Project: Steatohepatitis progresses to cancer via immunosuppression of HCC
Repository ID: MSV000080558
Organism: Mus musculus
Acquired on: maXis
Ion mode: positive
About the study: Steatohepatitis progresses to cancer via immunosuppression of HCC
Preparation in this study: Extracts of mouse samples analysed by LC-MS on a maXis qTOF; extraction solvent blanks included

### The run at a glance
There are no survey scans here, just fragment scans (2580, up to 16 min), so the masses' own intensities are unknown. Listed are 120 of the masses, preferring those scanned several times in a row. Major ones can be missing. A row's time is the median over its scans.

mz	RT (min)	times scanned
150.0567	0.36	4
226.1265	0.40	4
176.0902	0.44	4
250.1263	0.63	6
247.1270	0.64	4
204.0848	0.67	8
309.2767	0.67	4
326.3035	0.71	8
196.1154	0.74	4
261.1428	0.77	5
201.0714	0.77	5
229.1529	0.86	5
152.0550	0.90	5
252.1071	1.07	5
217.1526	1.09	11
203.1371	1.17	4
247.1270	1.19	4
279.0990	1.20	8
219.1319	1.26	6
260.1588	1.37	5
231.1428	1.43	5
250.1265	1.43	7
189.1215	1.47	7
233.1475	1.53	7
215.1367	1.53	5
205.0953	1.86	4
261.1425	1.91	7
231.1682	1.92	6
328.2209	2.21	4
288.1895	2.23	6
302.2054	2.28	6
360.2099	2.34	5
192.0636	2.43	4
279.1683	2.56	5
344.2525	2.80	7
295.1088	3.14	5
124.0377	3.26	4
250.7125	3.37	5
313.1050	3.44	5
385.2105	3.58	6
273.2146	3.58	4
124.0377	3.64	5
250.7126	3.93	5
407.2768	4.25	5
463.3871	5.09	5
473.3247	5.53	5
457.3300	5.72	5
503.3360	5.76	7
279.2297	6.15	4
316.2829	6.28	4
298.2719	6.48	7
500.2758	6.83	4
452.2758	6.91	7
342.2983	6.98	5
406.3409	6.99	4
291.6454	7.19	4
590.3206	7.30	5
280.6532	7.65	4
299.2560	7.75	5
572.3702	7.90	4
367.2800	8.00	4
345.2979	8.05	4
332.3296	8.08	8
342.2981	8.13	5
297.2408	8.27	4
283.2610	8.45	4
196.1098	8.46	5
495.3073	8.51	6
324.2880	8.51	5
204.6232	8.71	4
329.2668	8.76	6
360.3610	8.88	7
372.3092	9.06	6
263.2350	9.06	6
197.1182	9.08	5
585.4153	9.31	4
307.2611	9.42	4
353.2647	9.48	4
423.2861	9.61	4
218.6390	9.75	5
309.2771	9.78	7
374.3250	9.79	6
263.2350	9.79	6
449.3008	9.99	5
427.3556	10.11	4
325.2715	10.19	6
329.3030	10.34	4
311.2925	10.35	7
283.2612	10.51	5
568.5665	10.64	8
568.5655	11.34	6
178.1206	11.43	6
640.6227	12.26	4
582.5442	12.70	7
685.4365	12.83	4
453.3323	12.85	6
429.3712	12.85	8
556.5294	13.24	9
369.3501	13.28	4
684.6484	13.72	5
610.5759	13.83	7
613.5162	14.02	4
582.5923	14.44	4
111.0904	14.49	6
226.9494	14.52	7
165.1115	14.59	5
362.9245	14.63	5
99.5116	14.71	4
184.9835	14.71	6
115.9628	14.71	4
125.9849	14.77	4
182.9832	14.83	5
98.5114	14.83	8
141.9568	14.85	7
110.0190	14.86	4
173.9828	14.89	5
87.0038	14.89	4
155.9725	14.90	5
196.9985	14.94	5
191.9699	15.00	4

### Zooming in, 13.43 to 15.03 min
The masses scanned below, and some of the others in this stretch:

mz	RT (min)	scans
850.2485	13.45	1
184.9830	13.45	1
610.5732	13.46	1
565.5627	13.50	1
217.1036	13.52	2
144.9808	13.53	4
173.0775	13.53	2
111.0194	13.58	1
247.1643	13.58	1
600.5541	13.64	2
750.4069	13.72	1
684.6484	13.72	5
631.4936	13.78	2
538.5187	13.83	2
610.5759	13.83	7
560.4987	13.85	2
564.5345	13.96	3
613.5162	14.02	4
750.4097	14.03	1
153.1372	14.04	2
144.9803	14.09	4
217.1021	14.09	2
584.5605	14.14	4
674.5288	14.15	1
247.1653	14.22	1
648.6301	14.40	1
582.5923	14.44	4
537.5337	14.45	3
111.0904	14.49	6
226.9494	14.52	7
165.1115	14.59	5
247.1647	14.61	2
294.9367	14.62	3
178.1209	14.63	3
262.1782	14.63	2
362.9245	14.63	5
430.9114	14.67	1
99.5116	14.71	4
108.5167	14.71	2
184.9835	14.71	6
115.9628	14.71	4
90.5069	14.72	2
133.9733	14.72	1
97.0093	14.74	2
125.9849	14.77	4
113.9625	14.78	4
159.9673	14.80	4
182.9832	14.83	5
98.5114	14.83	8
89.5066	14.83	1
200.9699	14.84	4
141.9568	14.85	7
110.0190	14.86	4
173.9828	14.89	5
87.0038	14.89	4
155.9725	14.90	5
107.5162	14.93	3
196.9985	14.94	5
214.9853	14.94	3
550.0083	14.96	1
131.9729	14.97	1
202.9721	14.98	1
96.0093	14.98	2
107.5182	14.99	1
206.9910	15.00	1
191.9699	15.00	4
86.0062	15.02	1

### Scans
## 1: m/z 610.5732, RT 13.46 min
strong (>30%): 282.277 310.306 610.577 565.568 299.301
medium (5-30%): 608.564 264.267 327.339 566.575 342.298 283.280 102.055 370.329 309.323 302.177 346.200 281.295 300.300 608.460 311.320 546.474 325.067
Best ion formula, uncertain: C38H76NO4+. Class: Sphingolipids.
Fragment ions:
- 610.577: precursor
- 370.329: C22H44NO3+
- 342.298: C20H40NO3+
- 310.306: C20H40NO+
- 282.277: C18H36NO+
- 264.267: C18H34N+
- 102.055: C4H8NO2+

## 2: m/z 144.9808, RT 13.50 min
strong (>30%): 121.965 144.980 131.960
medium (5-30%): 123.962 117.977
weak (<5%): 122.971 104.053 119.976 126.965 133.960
Likely inorganic or metal-containing ion.

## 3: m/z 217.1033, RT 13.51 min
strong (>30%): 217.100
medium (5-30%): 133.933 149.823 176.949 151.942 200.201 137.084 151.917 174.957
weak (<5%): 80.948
Likely inorganic or metal-containing ion. This scan alone may not settle the call.

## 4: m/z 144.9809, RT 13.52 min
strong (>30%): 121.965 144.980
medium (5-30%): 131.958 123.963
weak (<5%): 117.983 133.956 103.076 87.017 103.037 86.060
Likely inorganic or metal-containing ion.

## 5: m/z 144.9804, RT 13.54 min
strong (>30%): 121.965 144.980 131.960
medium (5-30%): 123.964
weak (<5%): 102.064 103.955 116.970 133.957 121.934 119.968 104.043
Likely inorganic or metal-containing ion.

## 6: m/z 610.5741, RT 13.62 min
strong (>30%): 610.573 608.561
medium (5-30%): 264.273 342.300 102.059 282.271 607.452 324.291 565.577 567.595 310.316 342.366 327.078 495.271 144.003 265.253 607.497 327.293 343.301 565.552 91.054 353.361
Best ion formula, uncertain: C38H76NO4+.

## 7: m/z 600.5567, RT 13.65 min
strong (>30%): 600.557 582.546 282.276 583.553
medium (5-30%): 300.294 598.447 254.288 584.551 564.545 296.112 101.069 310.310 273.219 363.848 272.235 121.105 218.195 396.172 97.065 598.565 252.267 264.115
Best ion formula, uncertain: C36H74NO5+. This scan alone may not settle the call.

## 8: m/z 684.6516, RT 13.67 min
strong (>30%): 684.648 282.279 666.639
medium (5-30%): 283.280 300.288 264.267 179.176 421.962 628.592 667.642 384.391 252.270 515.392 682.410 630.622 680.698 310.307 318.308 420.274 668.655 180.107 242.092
Tentatively the lipid Cer 42:0;O4 (C42H85NO5, [M+H]+).
Fragment ions:
- 684.648: precursor
- 666.639: C42H84NO4+ (loss of H2O)
- 310.307: C20H40NO+
- 300.288: C18H38NO2+
- 282.279: C18H36NO+
- 264.267: C18H34N+
- 179.176: C13H23+

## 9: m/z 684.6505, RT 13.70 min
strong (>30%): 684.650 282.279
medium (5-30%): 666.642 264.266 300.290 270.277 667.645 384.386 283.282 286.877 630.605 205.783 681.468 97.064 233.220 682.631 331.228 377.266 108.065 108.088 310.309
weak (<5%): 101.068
Tentatively the lipid Cer 42:0;O4 (C42H85NO5, [M+H]+).

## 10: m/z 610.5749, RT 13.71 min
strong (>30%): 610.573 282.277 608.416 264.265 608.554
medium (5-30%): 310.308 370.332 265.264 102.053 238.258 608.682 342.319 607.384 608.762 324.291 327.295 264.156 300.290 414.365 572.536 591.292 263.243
Best ion formula, uncertain: C38H76NO4+.

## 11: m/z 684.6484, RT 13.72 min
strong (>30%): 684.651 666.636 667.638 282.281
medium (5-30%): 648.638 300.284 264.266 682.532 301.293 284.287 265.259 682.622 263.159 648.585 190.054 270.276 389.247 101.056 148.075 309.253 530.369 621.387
The ion is C42H86NO5+.

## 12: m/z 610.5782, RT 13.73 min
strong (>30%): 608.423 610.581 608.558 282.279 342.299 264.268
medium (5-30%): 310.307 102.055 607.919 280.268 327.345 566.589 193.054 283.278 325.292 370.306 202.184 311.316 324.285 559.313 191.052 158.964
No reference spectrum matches. Formula: undetermined. Losses from the precursor: CO2 to 566.589. By mass alone: 102.055 C4H8NO2+.

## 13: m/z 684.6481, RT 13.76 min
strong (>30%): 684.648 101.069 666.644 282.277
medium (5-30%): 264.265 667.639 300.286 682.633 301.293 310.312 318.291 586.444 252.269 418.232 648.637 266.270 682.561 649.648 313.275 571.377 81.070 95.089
The ion is C42H86NO5+.

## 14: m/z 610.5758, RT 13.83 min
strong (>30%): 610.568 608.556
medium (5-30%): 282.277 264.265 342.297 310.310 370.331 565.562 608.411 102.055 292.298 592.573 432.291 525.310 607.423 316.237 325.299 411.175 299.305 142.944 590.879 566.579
Best ion formula, uncertain: C38H76NO4+.

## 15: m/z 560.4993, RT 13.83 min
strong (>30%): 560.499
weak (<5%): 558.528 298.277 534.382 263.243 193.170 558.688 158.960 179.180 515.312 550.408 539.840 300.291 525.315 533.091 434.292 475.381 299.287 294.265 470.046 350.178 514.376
Best ion formula, uncertain: C36H66NO3+. This scan alone may not settle the call.

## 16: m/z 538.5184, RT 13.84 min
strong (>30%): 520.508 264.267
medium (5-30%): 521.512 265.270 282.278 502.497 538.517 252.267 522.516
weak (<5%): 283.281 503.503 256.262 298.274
Fragments are those of a ceramide. Mass fits Cer 18:1;O2/16:0, C34H67NO3, as [M+H]+. Double-bond positions are not determined.
Fragment ions:
- 538.517: precursor
- 520.508: C34H66NO2+ (loss of H2O)
- 502.497: C34H64NO+ (loss of 2 H2O)
- 282.278: C18H36NO+
- 264.267: C18H34N+
- 252.267: C17H34N+

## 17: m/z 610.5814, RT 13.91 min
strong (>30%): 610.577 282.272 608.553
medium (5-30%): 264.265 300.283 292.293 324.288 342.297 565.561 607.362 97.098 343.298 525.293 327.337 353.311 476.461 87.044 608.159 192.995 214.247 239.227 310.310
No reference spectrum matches. Formula: undetermined. Losses from the precursor: CH3NO to 565.561. By mass alone: 87.044 C4H7O2+.

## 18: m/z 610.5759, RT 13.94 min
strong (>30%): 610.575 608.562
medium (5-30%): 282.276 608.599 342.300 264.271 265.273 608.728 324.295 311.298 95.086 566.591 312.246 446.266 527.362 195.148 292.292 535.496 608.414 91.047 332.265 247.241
Best ion formula, uncertain: C38H76NO4+.

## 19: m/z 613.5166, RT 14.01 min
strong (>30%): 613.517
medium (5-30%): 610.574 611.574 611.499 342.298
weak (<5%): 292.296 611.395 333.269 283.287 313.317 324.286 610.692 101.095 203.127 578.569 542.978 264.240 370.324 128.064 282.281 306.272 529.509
Best ion formula, uncertain: C40H69O4+. This scan alone may not settle the call.

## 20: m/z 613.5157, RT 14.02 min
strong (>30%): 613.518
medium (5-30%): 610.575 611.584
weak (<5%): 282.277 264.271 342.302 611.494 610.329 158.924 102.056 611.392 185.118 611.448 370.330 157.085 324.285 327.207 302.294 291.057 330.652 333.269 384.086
Best ion formula, uncertain: C40H69O4+. This scan alone may not settle the call.

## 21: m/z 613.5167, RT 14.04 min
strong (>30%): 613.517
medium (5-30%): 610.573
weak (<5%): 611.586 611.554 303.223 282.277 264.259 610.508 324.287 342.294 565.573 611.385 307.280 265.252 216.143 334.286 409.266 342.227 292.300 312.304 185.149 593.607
Best ion formula, uncertain: C40H69O4+. This scan alone may not settle the call.

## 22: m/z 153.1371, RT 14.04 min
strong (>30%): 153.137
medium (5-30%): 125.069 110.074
Best ion formula, uncertain: C9H17N2+. This scan alone may not settle the call.

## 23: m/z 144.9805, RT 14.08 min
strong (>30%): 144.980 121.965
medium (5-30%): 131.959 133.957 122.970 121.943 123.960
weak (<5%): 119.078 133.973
Likely inorganic or metal-containing ion.

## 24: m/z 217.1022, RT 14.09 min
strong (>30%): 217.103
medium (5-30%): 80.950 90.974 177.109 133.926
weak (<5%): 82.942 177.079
Likely inorganic or metal-containing ion.

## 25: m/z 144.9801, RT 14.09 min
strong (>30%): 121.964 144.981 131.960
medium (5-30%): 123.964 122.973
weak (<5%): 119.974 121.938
Likely inorganic or metal-containing ion.

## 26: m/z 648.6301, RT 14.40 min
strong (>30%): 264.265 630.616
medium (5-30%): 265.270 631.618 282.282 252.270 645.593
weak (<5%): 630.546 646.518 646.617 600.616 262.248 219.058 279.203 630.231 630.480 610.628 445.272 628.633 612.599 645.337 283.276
Likely formula C42H81NO3 ([M+H]+, ion C42H82NO3+). This scan alone may not settle the call.
Fragment ions:
- 630.616: C42H80NO2+ (loss of H2O)
- 264.265: C18H34N+

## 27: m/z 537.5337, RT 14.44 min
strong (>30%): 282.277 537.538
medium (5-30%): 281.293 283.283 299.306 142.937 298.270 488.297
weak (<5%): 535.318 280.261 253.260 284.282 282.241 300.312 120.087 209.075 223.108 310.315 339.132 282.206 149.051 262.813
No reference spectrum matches. Candidate ion formulas, none certain: C34H69N2O2+, score 0.80. The first would be C34H68N2O2 as [M+H]+. Assuming C34H69N2O2+: peaks explained: 299.306 C18H39N2O+, 298.270 C18H36NO2+, 282.277 C18H36NO+, 281.293 C18H37N2+, 280.261 C18H34NO+, 253.260 C16H33N2+.

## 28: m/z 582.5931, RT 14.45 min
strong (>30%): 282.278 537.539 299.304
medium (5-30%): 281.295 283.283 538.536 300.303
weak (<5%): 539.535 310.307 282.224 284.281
[M+NH4]+ of C36H72N2O2; a weak lead is N-[2-(hexadecanoylamino)ethyl]octadecanamide, CCCCCCCCCCCCCCCCCC(=O)NCCNC(=O)CCCCCCCCCCCCCCC or something close to it.
Fragment ions:
- 299.304: C18H39N2O+
- 282.278: C18H36NO+
- 281.295: C18H37N2+

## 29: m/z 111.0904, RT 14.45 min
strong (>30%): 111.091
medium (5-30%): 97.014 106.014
Best ion formula, uncertain: C6H11N2+. This scan alone may not settle the call.

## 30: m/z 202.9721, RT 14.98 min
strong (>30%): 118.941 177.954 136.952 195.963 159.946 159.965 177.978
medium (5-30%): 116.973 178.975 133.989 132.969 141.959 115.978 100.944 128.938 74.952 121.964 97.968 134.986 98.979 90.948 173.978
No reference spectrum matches. Formula: undetermined. Losses from the precursor: HNCO to 159.965.

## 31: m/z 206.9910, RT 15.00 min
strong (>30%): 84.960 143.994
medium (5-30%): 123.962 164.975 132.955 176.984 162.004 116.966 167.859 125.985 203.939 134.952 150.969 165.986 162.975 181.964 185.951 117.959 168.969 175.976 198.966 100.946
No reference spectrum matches. Formula: undetermined.

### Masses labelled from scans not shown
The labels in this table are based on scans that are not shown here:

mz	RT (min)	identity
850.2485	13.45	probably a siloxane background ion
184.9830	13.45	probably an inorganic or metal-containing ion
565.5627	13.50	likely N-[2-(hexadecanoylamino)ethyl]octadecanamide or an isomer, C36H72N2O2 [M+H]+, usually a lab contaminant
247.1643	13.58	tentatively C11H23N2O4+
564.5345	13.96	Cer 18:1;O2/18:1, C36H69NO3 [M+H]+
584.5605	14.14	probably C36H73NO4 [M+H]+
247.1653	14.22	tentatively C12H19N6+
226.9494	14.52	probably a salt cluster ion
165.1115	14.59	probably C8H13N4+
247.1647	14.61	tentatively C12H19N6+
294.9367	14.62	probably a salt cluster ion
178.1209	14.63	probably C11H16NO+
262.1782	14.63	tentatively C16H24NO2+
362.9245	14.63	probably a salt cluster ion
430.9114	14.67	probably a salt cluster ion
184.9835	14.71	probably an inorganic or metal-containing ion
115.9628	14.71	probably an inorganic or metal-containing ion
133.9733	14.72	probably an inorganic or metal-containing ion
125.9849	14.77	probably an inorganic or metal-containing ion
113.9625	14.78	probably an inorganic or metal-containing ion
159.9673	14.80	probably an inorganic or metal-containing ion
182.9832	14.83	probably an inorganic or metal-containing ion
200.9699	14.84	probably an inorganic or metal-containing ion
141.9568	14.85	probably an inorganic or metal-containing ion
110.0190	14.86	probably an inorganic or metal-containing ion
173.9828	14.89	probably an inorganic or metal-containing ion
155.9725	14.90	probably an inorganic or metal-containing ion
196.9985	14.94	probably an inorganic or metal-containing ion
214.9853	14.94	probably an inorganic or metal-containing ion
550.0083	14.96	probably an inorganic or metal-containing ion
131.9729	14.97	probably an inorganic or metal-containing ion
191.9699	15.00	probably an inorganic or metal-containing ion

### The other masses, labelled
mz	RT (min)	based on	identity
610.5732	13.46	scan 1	tentatively C38H76NO4+
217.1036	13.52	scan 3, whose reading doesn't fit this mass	no label
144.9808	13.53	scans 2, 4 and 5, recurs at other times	probably an inorganic or metal-containing ion (perhaps background, or a peak's tail)
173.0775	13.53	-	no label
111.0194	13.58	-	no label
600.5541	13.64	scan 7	tentatively C36H74NO5+
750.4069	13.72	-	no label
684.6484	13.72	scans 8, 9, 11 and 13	tentatively Cer 42:0;O4, C42H85NO5 [M+H]+
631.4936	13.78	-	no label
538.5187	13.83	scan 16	Cer 18:1;O2/16:0, C34H67NO3 [M+H]+
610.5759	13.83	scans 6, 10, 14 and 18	tentatively C38H76NO4+
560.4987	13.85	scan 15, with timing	tentatively C36H66NO3+, though it may just be [M+Na]+ of the molecule that gives 538.5187 (Cer 18:1;O2/16:0)
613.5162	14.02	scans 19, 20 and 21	tentatively C40H69O4+
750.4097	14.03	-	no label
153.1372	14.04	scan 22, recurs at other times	tentatively C9H17N2+ (perhaps background, or a peak's tail)
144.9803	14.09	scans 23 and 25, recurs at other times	probably an inorganic or metal-containing ion (perhaps background, or a peak's tail)
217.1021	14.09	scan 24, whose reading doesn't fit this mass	no label
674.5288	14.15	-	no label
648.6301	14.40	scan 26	probably C42H81NO3 [M+H]+
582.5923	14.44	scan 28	tentatively N-[2-(hexadecanoylamino)ethyl]octadecanamide or an isomer, C36H72N2O2 [M+NH4]+, usually a lab contaminant
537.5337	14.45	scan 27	no label
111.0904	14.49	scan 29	tentatively C6H11N2+
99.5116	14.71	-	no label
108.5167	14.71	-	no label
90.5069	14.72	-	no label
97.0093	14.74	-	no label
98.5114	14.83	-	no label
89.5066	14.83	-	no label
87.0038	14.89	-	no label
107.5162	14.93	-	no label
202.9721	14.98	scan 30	no label
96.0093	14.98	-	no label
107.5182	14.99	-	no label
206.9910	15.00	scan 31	no label
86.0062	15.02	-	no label